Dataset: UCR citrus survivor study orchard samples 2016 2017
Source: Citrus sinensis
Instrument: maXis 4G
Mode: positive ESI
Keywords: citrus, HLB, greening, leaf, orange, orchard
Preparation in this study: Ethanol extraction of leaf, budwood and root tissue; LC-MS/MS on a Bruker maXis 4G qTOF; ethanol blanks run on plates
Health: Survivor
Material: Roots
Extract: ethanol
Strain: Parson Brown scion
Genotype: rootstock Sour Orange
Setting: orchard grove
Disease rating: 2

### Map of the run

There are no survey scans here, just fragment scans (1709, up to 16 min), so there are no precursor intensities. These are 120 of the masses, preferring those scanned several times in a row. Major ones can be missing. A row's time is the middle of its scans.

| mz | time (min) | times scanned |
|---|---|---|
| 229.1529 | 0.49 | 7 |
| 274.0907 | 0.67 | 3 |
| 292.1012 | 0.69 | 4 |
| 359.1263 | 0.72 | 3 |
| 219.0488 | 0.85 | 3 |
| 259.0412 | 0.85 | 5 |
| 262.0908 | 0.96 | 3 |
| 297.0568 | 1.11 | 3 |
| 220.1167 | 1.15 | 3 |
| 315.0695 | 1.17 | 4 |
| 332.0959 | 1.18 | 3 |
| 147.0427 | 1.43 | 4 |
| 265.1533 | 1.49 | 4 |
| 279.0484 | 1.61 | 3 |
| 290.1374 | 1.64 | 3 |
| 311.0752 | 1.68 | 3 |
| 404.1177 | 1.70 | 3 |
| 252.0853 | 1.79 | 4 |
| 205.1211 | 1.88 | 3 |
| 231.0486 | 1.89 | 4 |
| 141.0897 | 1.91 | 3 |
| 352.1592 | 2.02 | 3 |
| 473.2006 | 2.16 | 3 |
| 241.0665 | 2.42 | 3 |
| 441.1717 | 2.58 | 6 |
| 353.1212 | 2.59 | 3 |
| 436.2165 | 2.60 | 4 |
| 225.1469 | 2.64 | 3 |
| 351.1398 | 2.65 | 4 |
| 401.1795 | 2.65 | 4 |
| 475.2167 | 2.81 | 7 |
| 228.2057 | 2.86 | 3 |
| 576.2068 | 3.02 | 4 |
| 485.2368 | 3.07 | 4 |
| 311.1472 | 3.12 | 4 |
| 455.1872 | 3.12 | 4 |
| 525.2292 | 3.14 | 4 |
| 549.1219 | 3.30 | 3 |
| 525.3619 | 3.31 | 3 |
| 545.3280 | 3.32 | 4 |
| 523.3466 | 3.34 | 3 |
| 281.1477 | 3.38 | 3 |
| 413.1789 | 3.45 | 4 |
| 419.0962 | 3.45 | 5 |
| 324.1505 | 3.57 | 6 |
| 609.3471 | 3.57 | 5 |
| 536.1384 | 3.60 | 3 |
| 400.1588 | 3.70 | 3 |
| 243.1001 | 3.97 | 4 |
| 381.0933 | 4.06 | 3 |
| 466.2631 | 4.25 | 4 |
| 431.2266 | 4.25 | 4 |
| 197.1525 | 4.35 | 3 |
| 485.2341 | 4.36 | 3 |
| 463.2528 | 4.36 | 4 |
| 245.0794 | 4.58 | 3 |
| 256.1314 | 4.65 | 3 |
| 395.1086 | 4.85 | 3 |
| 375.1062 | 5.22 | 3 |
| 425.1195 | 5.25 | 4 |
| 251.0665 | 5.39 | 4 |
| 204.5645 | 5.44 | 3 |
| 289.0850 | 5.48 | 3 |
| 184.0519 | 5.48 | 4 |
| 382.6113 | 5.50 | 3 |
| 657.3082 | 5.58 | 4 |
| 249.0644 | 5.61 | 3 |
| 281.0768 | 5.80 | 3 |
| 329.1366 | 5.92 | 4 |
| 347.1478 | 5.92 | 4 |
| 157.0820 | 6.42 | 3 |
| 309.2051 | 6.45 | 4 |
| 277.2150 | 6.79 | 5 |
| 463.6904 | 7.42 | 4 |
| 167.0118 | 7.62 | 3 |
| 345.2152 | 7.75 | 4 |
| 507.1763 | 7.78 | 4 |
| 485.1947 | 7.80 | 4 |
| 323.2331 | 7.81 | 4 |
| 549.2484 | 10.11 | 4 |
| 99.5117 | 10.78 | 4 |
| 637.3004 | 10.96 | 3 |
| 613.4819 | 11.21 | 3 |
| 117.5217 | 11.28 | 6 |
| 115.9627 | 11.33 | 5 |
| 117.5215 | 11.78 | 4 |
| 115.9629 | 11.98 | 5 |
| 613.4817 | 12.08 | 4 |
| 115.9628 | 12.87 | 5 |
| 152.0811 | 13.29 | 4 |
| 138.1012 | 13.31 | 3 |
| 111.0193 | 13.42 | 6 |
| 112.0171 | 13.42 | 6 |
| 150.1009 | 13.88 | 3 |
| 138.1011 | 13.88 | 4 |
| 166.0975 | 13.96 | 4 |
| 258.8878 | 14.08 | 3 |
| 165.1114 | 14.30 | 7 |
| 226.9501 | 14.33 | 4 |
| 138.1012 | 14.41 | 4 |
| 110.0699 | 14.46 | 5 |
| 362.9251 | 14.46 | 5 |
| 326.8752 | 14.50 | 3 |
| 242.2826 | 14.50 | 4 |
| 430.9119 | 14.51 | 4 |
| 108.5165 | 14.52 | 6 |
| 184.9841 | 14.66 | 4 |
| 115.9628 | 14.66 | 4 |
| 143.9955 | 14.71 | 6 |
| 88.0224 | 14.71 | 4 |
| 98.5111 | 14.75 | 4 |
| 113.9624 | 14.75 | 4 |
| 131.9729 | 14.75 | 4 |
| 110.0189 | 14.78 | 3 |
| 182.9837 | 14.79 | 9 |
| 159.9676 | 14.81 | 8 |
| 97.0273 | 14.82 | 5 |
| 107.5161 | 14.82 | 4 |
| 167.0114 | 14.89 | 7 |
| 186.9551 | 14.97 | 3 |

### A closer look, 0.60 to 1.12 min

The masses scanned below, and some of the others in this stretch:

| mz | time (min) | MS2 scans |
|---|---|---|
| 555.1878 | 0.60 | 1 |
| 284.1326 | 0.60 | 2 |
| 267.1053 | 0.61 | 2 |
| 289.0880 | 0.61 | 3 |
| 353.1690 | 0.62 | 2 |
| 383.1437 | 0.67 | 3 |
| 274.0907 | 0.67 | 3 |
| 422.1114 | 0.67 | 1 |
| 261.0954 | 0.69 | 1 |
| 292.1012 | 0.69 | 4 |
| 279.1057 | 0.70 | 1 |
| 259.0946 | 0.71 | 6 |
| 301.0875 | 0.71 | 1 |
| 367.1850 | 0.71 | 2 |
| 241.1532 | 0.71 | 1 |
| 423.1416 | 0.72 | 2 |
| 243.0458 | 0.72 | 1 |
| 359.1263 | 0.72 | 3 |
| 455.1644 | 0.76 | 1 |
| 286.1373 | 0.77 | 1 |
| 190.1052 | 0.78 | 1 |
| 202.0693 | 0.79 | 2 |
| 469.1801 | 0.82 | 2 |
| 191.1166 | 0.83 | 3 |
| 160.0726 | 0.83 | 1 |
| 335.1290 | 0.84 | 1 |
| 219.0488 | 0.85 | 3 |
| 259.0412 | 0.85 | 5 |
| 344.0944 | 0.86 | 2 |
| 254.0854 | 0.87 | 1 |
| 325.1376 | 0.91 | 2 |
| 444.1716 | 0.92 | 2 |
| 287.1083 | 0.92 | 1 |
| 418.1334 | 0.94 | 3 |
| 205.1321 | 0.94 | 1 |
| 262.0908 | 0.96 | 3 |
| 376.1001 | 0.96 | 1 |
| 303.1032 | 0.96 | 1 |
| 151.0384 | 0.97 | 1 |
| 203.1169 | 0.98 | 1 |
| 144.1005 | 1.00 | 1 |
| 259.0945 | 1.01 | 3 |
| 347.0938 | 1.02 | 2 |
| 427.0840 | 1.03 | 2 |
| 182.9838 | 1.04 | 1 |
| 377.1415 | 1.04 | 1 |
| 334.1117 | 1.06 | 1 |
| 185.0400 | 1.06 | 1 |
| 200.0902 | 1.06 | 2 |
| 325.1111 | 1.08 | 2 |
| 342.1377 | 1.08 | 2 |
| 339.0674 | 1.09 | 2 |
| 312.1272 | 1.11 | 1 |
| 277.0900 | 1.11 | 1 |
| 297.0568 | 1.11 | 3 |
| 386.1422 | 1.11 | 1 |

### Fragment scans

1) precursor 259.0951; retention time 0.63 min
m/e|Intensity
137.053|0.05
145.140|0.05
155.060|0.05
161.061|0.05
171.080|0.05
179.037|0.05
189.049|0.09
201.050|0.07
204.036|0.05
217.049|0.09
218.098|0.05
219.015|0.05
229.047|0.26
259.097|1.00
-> Mass differences fit C3H6 to 217.049. No formula scored well. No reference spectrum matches.

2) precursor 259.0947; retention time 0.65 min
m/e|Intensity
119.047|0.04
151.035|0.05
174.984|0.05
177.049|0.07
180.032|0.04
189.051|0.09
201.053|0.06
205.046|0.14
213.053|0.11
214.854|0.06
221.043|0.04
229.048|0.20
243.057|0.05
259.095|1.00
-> Mass differences fit C2H6O to 213.053. Fragment formulas: 229.048 C13H9O4+, 213.053 C13H9O3+, 201.053 C12H9O3+. Composition C15H15O4+; not identified further.

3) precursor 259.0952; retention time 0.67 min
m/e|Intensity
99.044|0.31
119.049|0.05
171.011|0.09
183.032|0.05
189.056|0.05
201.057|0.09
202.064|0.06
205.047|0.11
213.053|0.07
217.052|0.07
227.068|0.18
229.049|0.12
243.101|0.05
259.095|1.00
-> Mass differences fit CH4O to 227.068, C2H6O to 213.053. Fragment formulas: 227.068 C14H11O3+, 99.044 C5H7O2+. Composition C15H15O4+; not identified further.

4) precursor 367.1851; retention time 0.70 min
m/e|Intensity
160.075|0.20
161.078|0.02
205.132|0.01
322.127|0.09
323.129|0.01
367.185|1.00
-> Mass differences fit C2H7N to 322.127. Assigned product ions: 322.127 C16H20NO6+, 205.132 C12H17N2O+, 160.075 C10H10NO+. [M+H]+ of C18H26N2O6; a weak lead is CN(C)CCc1c[nH]c2ccc(OC3OC(CO)C(O)C(O)C3O)cc12 or something close to it. Estimated probability 0.54.

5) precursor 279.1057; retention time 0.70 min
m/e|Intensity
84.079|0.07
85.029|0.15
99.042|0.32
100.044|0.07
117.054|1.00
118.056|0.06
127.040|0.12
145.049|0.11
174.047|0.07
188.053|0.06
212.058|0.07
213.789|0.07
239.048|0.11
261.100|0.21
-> Fragments: 145.049 C6H9O4+, 117.054 C5H9O3+. Composition C11H19O8+; not identified further. Estimated probability 0.95.
Ranked candidates for C11H18O8 [M+H]+: Tuliposide A, C=C(CCO)C(=O)OC1OC(CO)C(O)C(O)C1O 14%; something else 86%

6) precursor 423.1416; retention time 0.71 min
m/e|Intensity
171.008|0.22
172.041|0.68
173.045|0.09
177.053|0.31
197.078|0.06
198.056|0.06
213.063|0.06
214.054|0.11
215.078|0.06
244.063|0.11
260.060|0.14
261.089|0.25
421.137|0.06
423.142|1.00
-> Mass differences fit C6H10O5 to 261.089. No formula scored well. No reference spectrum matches.

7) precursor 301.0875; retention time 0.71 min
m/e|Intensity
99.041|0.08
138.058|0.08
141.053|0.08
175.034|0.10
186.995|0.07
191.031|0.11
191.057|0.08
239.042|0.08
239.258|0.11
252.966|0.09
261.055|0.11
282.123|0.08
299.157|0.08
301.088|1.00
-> Composition C11H18NaO8+; not identified further. Another ion of the same compound would help confirm this.

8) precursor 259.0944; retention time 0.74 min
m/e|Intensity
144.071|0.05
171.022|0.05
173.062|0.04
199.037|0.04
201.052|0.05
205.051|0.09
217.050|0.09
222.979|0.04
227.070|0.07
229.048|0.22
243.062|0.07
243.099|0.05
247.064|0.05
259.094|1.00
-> Assigned product ions: 243.062 C14H11O4+, 229.048 C13H9O4+, 201.052 C12H9O3+. Ion formula probably C15H15O4+.

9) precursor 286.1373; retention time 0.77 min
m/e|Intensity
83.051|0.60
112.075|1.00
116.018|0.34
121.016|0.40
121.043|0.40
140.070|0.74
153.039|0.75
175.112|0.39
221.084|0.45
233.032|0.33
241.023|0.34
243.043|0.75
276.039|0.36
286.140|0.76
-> Fragments with one fitting formula: 140.070 C7H10NO2+, 112.075 C6H10NO+. No formula scored well. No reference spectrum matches.

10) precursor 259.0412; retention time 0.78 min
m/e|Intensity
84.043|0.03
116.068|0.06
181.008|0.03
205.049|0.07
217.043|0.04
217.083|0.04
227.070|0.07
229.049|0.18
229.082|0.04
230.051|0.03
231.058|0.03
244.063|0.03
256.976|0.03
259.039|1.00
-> Fragments with one fitting formula: 84.043 C4H6NO+. Often a marker: 84.043 (glutamate or glutamine fragment); isomers are possible. No formula scored well. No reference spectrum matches.

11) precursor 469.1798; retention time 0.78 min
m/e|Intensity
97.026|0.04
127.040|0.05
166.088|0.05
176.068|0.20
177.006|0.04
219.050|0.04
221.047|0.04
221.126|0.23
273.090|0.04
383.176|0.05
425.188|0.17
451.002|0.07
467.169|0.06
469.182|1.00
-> Mass differences fit CO2 to 425.188. No formula scored well. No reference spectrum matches.

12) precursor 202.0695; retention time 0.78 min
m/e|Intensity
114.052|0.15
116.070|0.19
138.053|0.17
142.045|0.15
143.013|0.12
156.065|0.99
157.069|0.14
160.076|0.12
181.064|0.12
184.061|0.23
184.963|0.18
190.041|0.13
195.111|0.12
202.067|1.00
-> Mass differences fit CH2O2 to 156.065, CH2O2 + H2O to 138.053, C3H2O3 to 116.070. Formula candidates: C8H12NO5+ 0.93. Top candidate: [M+H]+ of C8H11NO5. Assuming C8H12NO5+: peaks explained: 156.065 C7H10NO3+, 138.053 C7H8NO2+, 116.070 C5H10NO2+. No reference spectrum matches.

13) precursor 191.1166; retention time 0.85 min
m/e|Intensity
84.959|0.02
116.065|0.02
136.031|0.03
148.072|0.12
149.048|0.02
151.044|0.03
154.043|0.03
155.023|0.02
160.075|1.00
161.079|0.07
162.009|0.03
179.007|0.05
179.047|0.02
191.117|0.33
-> Mass differences fit CH5N to 160.075. Ion C11H15N2O+, likely [M+H]+ of C11H14N2O; structure open. This scan alone may not settle the call. Estimated probability 0.93.
Ranked candidates for C11H14N2O [M+H]+: N-Methylserotonin, CNCCc1c[nH]c2ccc(O)cc12 22%; Norpsilocin, CNCCc1c[nH]c2cccc(O)c12 6%; alline, CN1CCC2(O)c3ccccc3NC12 4%; something else 68%

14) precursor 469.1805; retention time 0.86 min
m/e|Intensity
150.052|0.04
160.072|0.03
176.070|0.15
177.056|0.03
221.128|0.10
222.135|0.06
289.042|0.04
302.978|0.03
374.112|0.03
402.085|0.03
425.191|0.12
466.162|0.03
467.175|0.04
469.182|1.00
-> Mass differences fit CO2 to 425.191. No formula scored well. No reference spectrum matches.

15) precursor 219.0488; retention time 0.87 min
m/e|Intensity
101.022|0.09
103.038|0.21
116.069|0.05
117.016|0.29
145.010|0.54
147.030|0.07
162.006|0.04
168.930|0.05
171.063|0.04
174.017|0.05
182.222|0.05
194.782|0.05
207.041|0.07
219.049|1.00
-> Fragments with one fitting formula: 103.038 C4H7O3+. No formula scored well. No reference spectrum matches.

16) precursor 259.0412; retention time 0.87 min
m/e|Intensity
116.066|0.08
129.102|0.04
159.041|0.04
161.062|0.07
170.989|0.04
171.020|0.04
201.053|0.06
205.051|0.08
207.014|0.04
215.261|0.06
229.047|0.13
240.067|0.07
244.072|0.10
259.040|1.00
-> No formula scored well. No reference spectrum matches.

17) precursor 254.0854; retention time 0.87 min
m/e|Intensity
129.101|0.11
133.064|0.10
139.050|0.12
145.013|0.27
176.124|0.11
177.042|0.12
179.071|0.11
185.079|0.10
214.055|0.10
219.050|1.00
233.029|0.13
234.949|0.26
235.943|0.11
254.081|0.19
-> No formula scored well. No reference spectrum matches.

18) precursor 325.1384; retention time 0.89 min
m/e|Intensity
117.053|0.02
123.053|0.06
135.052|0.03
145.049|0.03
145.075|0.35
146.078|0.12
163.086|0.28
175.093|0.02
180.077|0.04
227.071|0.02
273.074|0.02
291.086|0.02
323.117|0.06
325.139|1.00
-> Mass differences fit C6H10O5 to 163.086, C6H12O6 to 145.075. Fragments with one fitting formula: 145.075 C9H9N2+, 117.053 C5H9O3+. No formula scored well. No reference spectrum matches.

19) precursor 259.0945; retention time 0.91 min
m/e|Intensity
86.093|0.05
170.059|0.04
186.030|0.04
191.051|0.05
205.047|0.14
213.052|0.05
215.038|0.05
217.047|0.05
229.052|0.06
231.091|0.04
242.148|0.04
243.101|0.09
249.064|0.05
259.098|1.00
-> Mass differences fit C3H6 to 217.047, C2H6O to 213.052. No formula scored well. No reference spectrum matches.

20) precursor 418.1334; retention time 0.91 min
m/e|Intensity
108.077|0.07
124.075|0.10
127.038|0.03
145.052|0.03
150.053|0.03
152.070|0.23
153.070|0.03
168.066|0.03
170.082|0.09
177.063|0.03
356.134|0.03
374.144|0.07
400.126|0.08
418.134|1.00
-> Mass differences fit CO2 to 374.144. Fragments with one fitting formula: 152.070 C8H10NO2+, 127.038 C6H7O3+, 124.075 C7H10NO+. No formula scored well. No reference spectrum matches.

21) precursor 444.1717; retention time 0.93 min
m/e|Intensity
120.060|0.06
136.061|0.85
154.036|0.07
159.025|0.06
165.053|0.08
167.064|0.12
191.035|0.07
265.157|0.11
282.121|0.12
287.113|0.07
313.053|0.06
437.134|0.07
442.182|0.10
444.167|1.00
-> Ion formula probably C17H26N5O9+. This scan alone may not settle the call. Estimated probability 0.74.

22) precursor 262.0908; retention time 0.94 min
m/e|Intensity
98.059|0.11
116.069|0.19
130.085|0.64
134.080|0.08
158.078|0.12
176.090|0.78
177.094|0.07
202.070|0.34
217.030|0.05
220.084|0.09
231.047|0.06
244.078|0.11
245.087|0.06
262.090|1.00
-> Mass differences fit C2H4O2 to 202.070, C3H2O3 to 176.090. Fragment formulas: 202.070 C8H12NO5+, 176.090 C7H14NO4+, 130.085 C6H12NO2+. Ion formula probably C10H16NO7+. Estimated probability 0.53.

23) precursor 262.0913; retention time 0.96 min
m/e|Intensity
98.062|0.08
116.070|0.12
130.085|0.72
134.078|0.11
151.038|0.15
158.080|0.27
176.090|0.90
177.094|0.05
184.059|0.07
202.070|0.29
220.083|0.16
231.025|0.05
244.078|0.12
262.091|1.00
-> Mass differences fit C2H4O2 to 202.070, C3H2O3 to 176.090. Formula candidates: C10H16NO7+ 0.73. Top candidate: [M+H]+ of C10H15NO7. Assuming C10H16NO7+: fragment formulas: 202.070 C8H12NO5+, 176.090 C7H14NO4+, 158.080 C7H12NO3+, 130.085 C6H12NO2+. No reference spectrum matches.

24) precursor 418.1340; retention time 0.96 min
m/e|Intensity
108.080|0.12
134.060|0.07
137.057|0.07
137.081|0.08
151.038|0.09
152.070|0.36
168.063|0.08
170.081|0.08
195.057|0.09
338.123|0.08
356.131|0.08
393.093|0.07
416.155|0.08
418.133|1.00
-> Ion formula probably C17H24NO11+. This scan alone may not settle the call.

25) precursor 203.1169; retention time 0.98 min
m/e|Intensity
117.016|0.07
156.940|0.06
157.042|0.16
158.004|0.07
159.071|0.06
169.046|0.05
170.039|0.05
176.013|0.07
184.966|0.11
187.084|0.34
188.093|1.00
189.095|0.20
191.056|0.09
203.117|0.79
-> Ion C12H15N2O+, likely [M+H]+ of C12H14N2O; structure open. Estimated probability 0.84.
Ranked candidates for C12H14N2O [M+H]+: 7-(dimethylamino)-4-methyl-1H-quinolin-2-one, Cc1cc(=O)[nH]c2cc(N(C)C)ccc12 22%; something else 78%

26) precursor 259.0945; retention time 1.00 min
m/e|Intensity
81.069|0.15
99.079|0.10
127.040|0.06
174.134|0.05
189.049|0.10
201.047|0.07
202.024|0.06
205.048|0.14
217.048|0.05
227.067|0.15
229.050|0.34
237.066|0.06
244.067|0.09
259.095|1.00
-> Mass differences fit CH4O to 227.067, C3H6 to 217.048. Fragments: 227.067 C14H11O3+, 81.069 C6H9+. Composition C15H15O4+; not identified further.

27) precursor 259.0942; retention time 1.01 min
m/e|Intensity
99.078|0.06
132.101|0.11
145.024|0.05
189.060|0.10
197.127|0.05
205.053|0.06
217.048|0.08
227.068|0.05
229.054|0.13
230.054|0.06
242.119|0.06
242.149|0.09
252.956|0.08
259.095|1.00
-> Mass differences fit CH4O to 227.068. Fragments with one fitting formula: 132.101 C6H14NO2+. No formula scored well. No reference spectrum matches.

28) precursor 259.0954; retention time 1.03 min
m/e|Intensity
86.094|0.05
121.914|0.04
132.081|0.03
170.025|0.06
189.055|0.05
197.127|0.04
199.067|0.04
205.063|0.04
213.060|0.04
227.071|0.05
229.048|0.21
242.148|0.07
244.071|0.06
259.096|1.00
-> Mass differences fit 3 H2O to 205.063. Fragments: 229.048 C13H9O4+, 205.063 C15H9O+. Ion formula probably C15H15O4+.

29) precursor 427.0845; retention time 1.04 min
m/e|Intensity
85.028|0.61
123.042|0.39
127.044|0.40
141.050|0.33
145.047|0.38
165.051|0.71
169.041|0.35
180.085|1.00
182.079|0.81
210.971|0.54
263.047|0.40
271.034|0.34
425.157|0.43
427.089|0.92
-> Fragments with one fitting formula: 85.028 C4H5O2+. No formula scored well. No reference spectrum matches.

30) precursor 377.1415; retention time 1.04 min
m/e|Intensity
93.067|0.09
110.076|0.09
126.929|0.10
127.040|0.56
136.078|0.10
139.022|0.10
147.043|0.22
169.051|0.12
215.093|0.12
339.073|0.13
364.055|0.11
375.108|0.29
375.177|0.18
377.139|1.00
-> Ion formula probably C14H26NaO10+. Another ion of the same compound would help confirm this.

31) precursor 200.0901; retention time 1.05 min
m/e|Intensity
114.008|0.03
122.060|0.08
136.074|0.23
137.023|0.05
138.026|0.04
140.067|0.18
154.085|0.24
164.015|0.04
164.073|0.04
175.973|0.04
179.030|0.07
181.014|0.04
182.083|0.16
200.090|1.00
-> Mass differences fit CH2O2 to 154.085, CH2O2 + H2O to 136.074. Peaks explained: 154.085 C8H12NO2+, 137.023 C7H5O3+, 136.074 C8H10NO+. Composition C9H14NO4+; not identified further.

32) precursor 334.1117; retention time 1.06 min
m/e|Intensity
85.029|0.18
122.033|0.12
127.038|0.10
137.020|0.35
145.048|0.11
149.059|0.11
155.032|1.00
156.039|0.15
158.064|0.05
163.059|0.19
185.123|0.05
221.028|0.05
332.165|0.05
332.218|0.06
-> Assigned ions: 163.059 C6H11O5+, 155.032 C7H7O4+. Ion formula probably C13H20NO9+. Estimated probability 0.87.

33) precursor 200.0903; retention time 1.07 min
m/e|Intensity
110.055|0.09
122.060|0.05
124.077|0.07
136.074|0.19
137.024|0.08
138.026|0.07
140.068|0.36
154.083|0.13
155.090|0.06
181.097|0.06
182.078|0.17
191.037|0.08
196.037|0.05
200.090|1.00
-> Mass differences fit C2H4O2 to 140.068, CH2O2 + H2O to 136.074. Composition C9H14NO4+; not identified further. This scan alone may not settle the call.

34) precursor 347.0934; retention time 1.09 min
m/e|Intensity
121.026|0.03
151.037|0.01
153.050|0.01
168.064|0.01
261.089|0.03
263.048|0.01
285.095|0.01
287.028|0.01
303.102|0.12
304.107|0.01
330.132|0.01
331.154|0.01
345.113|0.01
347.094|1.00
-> Peaks explained: 303.102 C11H20NaO8+, 151.037 C8H7O3+. Ion formula probably C12H20NaO10+. Estimated probability 0.58.

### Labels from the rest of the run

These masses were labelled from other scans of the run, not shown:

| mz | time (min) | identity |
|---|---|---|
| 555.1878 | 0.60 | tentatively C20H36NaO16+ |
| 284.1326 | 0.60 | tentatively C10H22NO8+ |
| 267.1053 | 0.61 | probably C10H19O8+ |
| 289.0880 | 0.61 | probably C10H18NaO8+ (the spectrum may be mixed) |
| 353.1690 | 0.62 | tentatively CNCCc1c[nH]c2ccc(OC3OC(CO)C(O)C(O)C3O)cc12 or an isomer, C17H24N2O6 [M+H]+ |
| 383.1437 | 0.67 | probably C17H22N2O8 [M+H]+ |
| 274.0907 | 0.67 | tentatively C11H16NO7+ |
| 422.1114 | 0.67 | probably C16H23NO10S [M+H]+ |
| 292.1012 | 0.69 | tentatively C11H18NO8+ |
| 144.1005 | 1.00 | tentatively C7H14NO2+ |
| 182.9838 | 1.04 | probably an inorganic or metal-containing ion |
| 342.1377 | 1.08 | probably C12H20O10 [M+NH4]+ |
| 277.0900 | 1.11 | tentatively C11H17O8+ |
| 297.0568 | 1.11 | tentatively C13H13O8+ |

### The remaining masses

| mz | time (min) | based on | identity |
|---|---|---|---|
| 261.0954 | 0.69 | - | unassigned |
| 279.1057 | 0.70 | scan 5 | C11H19O8+ |
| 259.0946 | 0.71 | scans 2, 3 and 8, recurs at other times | probably C15H15O4+ (perhaps background, or a peak's tail) |
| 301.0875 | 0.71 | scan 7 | probably C11H18NaO8+ |
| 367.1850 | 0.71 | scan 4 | tentatively CN(C)CCc1c[nH]c2ccc(OC3OC(CO)C(O)C(O)C3O)cc12 or an isomer, C18H26N2O6 [M+H]+ |
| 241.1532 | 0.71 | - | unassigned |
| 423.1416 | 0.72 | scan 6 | unassigned |
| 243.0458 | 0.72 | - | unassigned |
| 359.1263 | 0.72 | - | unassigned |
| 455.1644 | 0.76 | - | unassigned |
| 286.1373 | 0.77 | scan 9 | unassigned |
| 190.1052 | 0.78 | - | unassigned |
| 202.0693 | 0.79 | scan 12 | unassigned |
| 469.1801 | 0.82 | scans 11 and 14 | unassigned |
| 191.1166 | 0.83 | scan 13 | probably C11H14N2O [M+H]+ |
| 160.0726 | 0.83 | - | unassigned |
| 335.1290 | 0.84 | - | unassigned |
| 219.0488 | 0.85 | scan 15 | unassigned |
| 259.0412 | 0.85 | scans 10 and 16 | unassigned |
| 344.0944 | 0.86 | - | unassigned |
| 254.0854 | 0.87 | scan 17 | unassigned |
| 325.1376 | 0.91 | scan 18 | unassigned |
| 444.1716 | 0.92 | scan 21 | tentatively C17H26N5O9+ |
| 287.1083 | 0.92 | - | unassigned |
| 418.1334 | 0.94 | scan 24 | tentatively C17H24NO11+ |
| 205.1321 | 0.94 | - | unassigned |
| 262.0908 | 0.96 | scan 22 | tentatively C10H16NO7+ |
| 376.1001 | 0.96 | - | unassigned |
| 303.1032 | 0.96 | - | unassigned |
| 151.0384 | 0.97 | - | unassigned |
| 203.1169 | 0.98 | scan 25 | probably C12H14N2O [M+H]+ |
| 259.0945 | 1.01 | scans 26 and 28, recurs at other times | probably C15H15O4+ (perhaps background, or a peak's tail) |
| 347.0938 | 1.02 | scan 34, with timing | probably [M+Na]+ of the molecule that gives 342.1377 (C12H20O10) |
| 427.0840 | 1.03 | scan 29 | unassigned |
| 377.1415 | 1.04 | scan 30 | tentatively C14H26NaO10+ |
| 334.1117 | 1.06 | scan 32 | tentatively C13H20NO9+ |
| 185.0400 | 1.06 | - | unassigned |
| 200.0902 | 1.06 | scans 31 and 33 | probably C9H14NO4+ |
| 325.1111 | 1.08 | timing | probably [M+H]+ of the molecule that gives 342.1377 (C12H20O10) |
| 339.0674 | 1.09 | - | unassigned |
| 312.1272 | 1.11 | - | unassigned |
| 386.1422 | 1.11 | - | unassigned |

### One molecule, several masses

- At 1.08 min, 3 masses probably come from one molecule, C12H20O10: 342.1377 [M+NH4]+, 325.1111 [M+H]+ and 347.0938 [M+Na]+.